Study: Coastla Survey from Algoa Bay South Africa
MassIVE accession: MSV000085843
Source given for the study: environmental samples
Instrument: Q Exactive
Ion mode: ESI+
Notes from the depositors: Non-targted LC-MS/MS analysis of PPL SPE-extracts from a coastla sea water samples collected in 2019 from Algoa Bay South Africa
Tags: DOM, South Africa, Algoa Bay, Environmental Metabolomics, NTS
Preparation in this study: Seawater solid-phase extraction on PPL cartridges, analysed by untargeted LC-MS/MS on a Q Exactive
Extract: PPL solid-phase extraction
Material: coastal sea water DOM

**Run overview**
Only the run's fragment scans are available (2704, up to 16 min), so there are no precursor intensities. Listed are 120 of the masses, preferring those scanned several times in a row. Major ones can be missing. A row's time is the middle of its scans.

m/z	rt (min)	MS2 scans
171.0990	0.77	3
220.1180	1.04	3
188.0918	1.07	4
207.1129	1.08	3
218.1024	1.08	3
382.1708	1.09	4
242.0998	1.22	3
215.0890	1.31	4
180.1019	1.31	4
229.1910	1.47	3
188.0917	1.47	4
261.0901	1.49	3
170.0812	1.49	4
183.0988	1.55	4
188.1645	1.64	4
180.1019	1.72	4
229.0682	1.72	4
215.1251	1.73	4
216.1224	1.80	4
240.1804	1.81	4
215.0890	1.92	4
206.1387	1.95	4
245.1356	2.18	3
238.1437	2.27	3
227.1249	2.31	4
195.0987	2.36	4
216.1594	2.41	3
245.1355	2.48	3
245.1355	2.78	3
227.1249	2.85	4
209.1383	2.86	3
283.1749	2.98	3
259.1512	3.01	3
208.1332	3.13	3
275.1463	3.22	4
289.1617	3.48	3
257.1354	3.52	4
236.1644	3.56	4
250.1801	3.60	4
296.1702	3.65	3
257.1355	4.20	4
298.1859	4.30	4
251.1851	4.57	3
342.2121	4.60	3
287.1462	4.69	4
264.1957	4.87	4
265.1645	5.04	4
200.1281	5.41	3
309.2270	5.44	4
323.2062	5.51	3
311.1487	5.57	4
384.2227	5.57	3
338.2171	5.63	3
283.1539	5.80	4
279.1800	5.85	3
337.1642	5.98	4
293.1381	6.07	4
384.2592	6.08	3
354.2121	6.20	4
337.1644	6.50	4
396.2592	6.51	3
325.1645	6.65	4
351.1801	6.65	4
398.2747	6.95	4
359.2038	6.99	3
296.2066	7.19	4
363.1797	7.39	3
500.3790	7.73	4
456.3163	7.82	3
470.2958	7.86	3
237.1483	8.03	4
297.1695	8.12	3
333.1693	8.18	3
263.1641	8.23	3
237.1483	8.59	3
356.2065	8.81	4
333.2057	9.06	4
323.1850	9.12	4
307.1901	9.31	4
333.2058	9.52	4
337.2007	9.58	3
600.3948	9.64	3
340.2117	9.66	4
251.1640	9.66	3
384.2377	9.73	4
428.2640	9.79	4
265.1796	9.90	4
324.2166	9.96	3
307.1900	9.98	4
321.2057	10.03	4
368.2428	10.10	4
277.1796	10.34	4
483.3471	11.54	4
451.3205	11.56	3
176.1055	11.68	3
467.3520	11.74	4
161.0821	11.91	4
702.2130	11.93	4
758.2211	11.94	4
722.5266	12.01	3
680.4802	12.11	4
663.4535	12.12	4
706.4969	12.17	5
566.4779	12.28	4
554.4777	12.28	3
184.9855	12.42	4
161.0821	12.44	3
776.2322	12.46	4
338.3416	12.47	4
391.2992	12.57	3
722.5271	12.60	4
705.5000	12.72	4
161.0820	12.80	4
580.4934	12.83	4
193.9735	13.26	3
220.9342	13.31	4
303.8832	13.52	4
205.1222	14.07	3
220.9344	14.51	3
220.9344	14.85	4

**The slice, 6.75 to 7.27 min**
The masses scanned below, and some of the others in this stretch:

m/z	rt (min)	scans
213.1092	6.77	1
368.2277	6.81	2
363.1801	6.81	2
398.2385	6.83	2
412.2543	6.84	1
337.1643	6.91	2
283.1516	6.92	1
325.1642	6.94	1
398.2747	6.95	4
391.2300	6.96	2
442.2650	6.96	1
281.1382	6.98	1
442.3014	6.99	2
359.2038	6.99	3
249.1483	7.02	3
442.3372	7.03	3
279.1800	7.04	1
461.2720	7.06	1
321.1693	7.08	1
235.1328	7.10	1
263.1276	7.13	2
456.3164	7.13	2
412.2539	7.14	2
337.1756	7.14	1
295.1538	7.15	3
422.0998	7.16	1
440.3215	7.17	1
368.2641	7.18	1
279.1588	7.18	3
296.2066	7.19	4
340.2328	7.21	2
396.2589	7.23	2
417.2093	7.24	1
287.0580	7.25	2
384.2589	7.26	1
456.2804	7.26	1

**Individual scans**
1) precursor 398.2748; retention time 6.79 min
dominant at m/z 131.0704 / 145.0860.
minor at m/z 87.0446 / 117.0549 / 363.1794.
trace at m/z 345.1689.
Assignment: Peaks explained: 145.0860 C7H13O3+, 131.0704 C6H11O3+. Likely formula C18H36O8 ([M+NH4]+, ion C18H40NO8+).

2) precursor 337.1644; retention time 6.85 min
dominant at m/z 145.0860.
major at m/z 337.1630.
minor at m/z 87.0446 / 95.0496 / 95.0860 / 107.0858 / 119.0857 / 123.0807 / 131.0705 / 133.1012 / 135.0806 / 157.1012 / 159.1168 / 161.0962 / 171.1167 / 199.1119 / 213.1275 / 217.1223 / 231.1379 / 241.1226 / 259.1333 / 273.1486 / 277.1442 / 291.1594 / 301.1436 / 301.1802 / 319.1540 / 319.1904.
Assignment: Fragment formulas: 319.1540 C18H23O5+, 259.1333 C16H19O3+, 145.0860 C7H13O3+, 87.0446 C4H7O2+. Likely formula C18H24O6 ([M+H]+, ion C18H25O6+).

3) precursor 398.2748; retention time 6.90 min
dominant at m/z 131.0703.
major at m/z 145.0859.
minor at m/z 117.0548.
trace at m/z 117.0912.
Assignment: Fragments: 145.0859 C7H13O3+, 131.0703 C6H11O3+, 117.0912 C6H13O2+, 117.0548 C5H9O3+. Likely formula C18H36O8 ([M+NH4]+, ion C18H40NO8+).

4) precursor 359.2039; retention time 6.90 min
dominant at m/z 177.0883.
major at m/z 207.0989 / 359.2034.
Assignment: Composition C14H27N6O5+; not identified further. Class: Organonitrogen compounds.

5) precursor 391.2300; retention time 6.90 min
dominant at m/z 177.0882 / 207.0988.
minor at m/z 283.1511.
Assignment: Assigned ions: 207.0988 C8H11N6O+, 177.0882 C7H9N6+. C15H30N6O6, seen as [M+H]+. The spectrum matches Hexa(methoxymethyl)melamine, COCN(COC)c1nc(N(COC)COC)nc(N(COC)COC)n1 (MSI level 2).

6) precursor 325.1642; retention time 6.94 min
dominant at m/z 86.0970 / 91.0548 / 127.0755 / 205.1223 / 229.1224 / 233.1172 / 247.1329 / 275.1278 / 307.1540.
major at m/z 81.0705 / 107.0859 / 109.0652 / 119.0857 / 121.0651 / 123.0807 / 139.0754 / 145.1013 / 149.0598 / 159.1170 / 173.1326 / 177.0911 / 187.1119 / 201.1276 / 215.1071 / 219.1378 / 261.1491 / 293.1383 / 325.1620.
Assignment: Mass differences fit H2O to 307.1540, CH4O to 293.1383, CH2O2 + H2O to 261.1491, C6H12O6 to 145.1013. Fragments with one fitting formula: 159.1170 C12H15+, 139.0754 C8H11O2+, 127.0755 C7H11O2+, 109.0652 C7H9O+, 107.0859 C8H11+. Formula: undetermined. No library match.

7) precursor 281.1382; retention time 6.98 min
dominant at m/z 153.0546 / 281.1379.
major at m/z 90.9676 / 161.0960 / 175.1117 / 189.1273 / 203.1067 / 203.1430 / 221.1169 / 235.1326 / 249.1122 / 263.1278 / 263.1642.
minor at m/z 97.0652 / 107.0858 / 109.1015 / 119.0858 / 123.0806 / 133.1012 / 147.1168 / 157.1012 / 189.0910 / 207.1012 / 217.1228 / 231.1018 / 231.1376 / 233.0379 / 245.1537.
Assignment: Mass differences fit H2O to 263.1278, CH4O to 249.1122, CH2O2 to 235.1326, C2H4O2 to 221.1169. Composition C15H21O5+; not identified further. A better scan would help confirm this.

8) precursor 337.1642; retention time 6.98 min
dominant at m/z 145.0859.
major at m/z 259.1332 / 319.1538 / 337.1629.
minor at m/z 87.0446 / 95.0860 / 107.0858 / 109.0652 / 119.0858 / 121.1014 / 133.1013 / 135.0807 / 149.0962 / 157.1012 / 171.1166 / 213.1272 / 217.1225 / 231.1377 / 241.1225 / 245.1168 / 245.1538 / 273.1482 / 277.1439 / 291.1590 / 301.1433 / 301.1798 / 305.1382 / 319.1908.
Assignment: Assigned ions: 319.1538 C18H23O5+, 145.0859 C7H13O3+. Likely formula C18H24O6 ([M+H]+, ion C18H25O6+).

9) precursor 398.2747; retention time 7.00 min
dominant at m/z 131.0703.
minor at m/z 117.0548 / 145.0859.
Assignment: Assigned ions: 145.0859 C7H13O3+, 131.0703 C6H11O3+, 117.0548 C5H9O3+. Likely formula C18H36O8 ([M+NH4]+, ion C18H40NO8+).

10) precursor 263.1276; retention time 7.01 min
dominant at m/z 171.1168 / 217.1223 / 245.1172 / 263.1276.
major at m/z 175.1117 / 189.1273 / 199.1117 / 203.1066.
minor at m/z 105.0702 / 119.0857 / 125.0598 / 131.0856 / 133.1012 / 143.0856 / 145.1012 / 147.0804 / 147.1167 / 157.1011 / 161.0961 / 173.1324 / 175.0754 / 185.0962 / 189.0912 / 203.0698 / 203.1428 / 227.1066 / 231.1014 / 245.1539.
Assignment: Peaks explained: 245.1172 C15H17O3+, 217.1223 C14H17O2+, 199.1117 C14H15O+, 189.1273 C13H17O+, 175.1117 C12H15O+, 171.1168 C13H15+. Composition C15H19O4+; not identified further.

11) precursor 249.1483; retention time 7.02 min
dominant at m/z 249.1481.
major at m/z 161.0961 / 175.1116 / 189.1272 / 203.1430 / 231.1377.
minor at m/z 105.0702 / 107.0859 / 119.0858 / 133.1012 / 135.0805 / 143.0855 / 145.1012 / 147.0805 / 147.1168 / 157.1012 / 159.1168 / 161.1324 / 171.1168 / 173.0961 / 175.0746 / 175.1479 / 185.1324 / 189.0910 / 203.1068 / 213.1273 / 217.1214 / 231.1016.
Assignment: Peaks explained: 231.1377 C15H19O2+, 203.1430 C14H19O+, 175.1116 C12H15O+. Composition C15H21O3+; not identified further. Class: Prenol lipids.

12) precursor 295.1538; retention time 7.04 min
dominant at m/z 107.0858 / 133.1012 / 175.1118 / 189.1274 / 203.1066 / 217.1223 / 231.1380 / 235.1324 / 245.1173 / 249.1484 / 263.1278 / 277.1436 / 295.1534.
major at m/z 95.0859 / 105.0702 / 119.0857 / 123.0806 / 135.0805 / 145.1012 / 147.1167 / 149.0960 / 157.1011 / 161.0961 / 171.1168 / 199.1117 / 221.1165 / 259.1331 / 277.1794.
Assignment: Fragments: 277.1436 C16H21O4+, 263.1278 C15H19O4+, 235.1324 C14H19O3+, 217.1223 C14H17O2+, 203.1066 C13H15O2+, 189.1274 C13H17O+. Likely formula C16H22O5 ([M+H]+, ion C16H23O5+).

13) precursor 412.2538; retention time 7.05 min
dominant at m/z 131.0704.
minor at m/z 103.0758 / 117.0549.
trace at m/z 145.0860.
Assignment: Fragment formulas: 145.0860 C7H13O3+, 131.0704 C6H11O3+, 117.0549 C5H9O3+, 103.0758 C5H11O2+. Likely formula C18H34O9 ([M+NH4]+, ion C18H38NO9+).

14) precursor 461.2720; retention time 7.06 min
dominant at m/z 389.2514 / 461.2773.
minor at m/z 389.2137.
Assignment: Tentative formulas, best first: C27H41O4S+, score 0.33; C21H42NaO9+, score 0.26. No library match.

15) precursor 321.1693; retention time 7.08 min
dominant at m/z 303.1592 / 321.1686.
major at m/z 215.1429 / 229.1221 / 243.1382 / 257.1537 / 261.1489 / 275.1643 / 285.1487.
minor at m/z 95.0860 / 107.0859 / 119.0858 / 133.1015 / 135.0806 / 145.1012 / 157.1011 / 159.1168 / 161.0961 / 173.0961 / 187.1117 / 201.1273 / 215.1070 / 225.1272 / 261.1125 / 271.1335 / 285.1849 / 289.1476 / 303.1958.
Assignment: Assigned product ions: 303.1592 C18H23O4+, 285.1487 C18H21O3+, 275.1643 C17H23O3+, 261.1489 C16H21O3+, 257.1537 C17H21O2+, 243.1382 C16H19O2+. Likely formula C18H24O5 ([M+H]+, ion C18H25O5+).

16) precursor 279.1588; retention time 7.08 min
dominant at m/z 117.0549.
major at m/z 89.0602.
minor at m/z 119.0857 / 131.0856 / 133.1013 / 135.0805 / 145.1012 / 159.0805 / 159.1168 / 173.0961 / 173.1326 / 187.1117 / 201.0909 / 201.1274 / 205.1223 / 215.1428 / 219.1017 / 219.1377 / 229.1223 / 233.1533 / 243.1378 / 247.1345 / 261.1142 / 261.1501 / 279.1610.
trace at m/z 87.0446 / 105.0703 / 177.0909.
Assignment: Assigned ions: 233.1533 C15H21O2+, 219.1377 C14H19O2+, 201.1274 C14H17O+, 173.1326 C13H17+, 159.1168 C12H15+, 117.0549 C5H9O3+. Composition C16H23O4+; not identified further.

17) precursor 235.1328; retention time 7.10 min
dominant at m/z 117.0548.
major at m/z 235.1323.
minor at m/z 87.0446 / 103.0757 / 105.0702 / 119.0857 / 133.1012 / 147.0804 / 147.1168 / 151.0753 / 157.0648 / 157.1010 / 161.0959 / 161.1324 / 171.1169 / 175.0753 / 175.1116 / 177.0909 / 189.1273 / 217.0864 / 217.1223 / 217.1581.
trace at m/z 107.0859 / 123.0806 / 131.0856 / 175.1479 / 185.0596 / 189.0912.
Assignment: Assigned ions: 189.1273 C13H17O+, 175.1116 C12H15O+, 161.0959 C11H13O+, 117.0548 C5H9O3+. Composition C14H19O3+; not identified further.

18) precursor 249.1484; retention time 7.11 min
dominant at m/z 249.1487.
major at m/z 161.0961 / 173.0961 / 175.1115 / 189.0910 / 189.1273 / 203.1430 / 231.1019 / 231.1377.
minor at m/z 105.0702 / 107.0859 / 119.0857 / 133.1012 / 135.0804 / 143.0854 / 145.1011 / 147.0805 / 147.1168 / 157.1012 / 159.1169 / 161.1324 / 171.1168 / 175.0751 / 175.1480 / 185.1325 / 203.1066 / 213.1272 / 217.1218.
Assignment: Assigned product ions: 231.1377 C15H19O2+, 203.1430 C14H19O+, 173.0961 C12H13O+. Composition C15H21O3+; not identified further. Class: Prenol lipids.

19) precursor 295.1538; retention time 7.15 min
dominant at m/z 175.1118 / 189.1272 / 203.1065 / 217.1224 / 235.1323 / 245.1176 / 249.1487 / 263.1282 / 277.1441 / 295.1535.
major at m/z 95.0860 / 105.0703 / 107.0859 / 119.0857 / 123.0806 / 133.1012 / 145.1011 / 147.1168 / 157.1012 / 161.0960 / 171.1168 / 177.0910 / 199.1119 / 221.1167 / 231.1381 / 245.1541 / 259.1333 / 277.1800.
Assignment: Fragment formulas: 277.1441 C16H21O4+, 217.1224 C14H17O2+, 175.1118 C12H15O+. Likely formula C16H22O5 ([M+H]+, ion C16H23O5+).

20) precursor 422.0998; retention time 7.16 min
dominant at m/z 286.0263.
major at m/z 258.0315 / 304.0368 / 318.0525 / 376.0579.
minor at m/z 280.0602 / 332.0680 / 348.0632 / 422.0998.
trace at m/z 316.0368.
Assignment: Mass differences fit C2H6O to 376.0579. Fragments: 376.0579 C18H15ClNO6+, 348.0632 C17H15ClNO5+, 318.0525 C16H13ClNO4+, 304.0368 C15H11ClNO4+, 286.0263 C15H9ClNO3+, 258.0315 C14H9ClNO2+. Tentatively O-Des[2-aminoethyl]-O-carboxymethyl dehydroamlodipine, CCOC(=O)c1c(COCC(=O)O)nc(C)c(C(=O)OC)c1-c1ccccc1Cl (C20H20ClNO7, [M+H]+).
Structure candidates for C20H20ClNO7 [M+H]+, most likely first:
O-Des[2-aminoethyl]-O-carboxymethyl dehydroamlodipine, CCOC(=O)c1c(COCC(=O)O)nc(C)c(C(=O)OC)c1-c1ccccc1Cl, p=0.65
CCOC(=O)c1c(COCC(=O)OC)nc(C)c(C(=O)O)c1-c1ccccc1Cl (in silico), p=0.03
something else, p=0.32

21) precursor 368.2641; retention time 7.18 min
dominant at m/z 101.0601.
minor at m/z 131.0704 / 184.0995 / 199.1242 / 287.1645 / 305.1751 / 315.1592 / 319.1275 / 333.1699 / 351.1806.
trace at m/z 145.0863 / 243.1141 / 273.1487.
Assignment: Assigned ions: 145.0863 C7H13O3+, 131.0704 C6H11O3+, 101.0601 C5H9O2+. Likely formula C17H34O7 ([M+NH4]+, ion C17H38NO7+).

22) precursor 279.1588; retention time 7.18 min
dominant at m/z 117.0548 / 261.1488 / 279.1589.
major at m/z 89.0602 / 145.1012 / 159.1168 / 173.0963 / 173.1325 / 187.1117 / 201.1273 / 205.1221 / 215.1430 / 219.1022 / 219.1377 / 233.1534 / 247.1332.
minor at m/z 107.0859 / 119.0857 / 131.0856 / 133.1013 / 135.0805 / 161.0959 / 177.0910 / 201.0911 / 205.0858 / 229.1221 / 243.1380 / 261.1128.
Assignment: Assigned ions: 261.1488 C16H21O3+, 219.1377 C14H19O2+, 201.1273 C14H17O+, 117.0548 C5H9O3+. Likely formula C16H22O4 ([M+H]+, ion C16H23O4+).

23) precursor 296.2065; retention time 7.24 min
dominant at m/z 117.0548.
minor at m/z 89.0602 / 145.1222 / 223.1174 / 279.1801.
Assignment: Assigned product ions: 279.1801 C13H27O6+, 223.1174 C9H19O6+, 145.1222 C8H17O2+, 117.0548 C5H9O3+, 89.0602 C4H9O2+. Tentatively methyl 2-[2-[2-(2-butoxyethoxy)ethoxy]ethoxy]acetate, CCCCOCCOCCOCCOCC(=O)OC (C13H26O6, [M+NH4]+).
Structure candidates for C13H26O6 [M+NH4]+, most likely first:
methyl 2-[2-[2-(2-butoxyethoxy)ethoxy]ethoxy]acetate, CCCCOCCOCCOCCOCC(=O)OC, p=0.66
something else, p=0.34

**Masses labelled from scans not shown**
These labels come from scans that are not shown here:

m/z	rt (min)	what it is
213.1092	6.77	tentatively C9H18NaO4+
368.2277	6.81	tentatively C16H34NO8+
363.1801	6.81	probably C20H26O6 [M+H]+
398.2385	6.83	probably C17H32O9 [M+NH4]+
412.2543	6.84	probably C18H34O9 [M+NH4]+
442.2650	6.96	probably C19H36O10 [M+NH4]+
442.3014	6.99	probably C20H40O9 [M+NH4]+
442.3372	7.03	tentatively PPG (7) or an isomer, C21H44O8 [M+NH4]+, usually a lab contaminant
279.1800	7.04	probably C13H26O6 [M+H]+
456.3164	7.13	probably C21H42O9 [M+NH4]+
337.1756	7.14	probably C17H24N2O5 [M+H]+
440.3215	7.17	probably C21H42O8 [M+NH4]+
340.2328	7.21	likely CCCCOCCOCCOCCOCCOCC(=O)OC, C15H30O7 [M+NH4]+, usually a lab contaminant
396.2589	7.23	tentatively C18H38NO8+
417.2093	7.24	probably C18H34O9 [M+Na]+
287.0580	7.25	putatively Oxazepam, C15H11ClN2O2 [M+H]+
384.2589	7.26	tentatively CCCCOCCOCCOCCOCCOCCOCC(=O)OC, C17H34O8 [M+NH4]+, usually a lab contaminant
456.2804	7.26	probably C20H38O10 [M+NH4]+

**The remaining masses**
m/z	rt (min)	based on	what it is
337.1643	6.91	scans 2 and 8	probably C18H24O6 [M+H]+
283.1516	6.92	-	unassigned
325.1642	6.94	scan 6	unassigned
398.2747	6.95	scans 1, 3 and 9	probably C18H36O8 [M+NH4]+
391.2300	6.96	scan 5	putatively Hexa(methoxymethyl)melamine, C15H30N6O6 [M+H]+, usually a lab contaminant
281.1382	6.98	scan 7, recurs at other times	probably C15H21O5+ (perhaps background, or a peak's tail)
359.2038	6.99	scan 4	C14H27N6O5+
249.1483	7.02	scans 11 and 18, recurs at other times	C15H21O3+ (perhaps background, or a peak's tail)
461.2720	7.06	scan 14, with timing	probably [M+Na]+ of the molecule that gives 456.3164 (C21H42O9)
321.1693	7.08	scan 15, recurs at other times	probably C18H24O5 [M+H]+ (perhaps background, or a peak's tail)
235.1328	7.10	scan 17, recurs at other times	C14H19O3+ (perhaps background, or a peak's tail)
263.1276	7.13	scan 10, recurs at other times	C15H19O4+ (perhaps background, or a peak's tail)
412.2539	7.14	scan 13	probably C18H34O9 [M+NH4]+
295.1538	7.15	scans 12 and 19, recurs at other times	probably C16H22O5 [M+H]+ (perhaps background, or a peak's tail)
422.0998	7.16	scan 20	tentatively O-Des[2-aminoethyl]-O-carboxymethyl dehydroamlodipine, C20H20ClNO7 [M+H]+
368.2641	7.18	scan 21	probably C17H34O7 [M+NH4]+
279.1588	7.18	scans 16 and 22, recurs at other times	probably C16H22O4 [M+H]+ (perhaps background, or a peak's tail)
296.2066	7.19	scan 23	tentatively methyl 2-[2-[2-(2-butoxyethoxy)ethoxy]ethoxy]acetate, C13H26O6 [M+NH4]+, usually a lab contaminant

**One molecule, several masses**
- At 7.13 min, 2 masses probably come from one molecule, C21H42O9: 456.3164 [M+NH4]+ and 461.2720 [M+Na]+.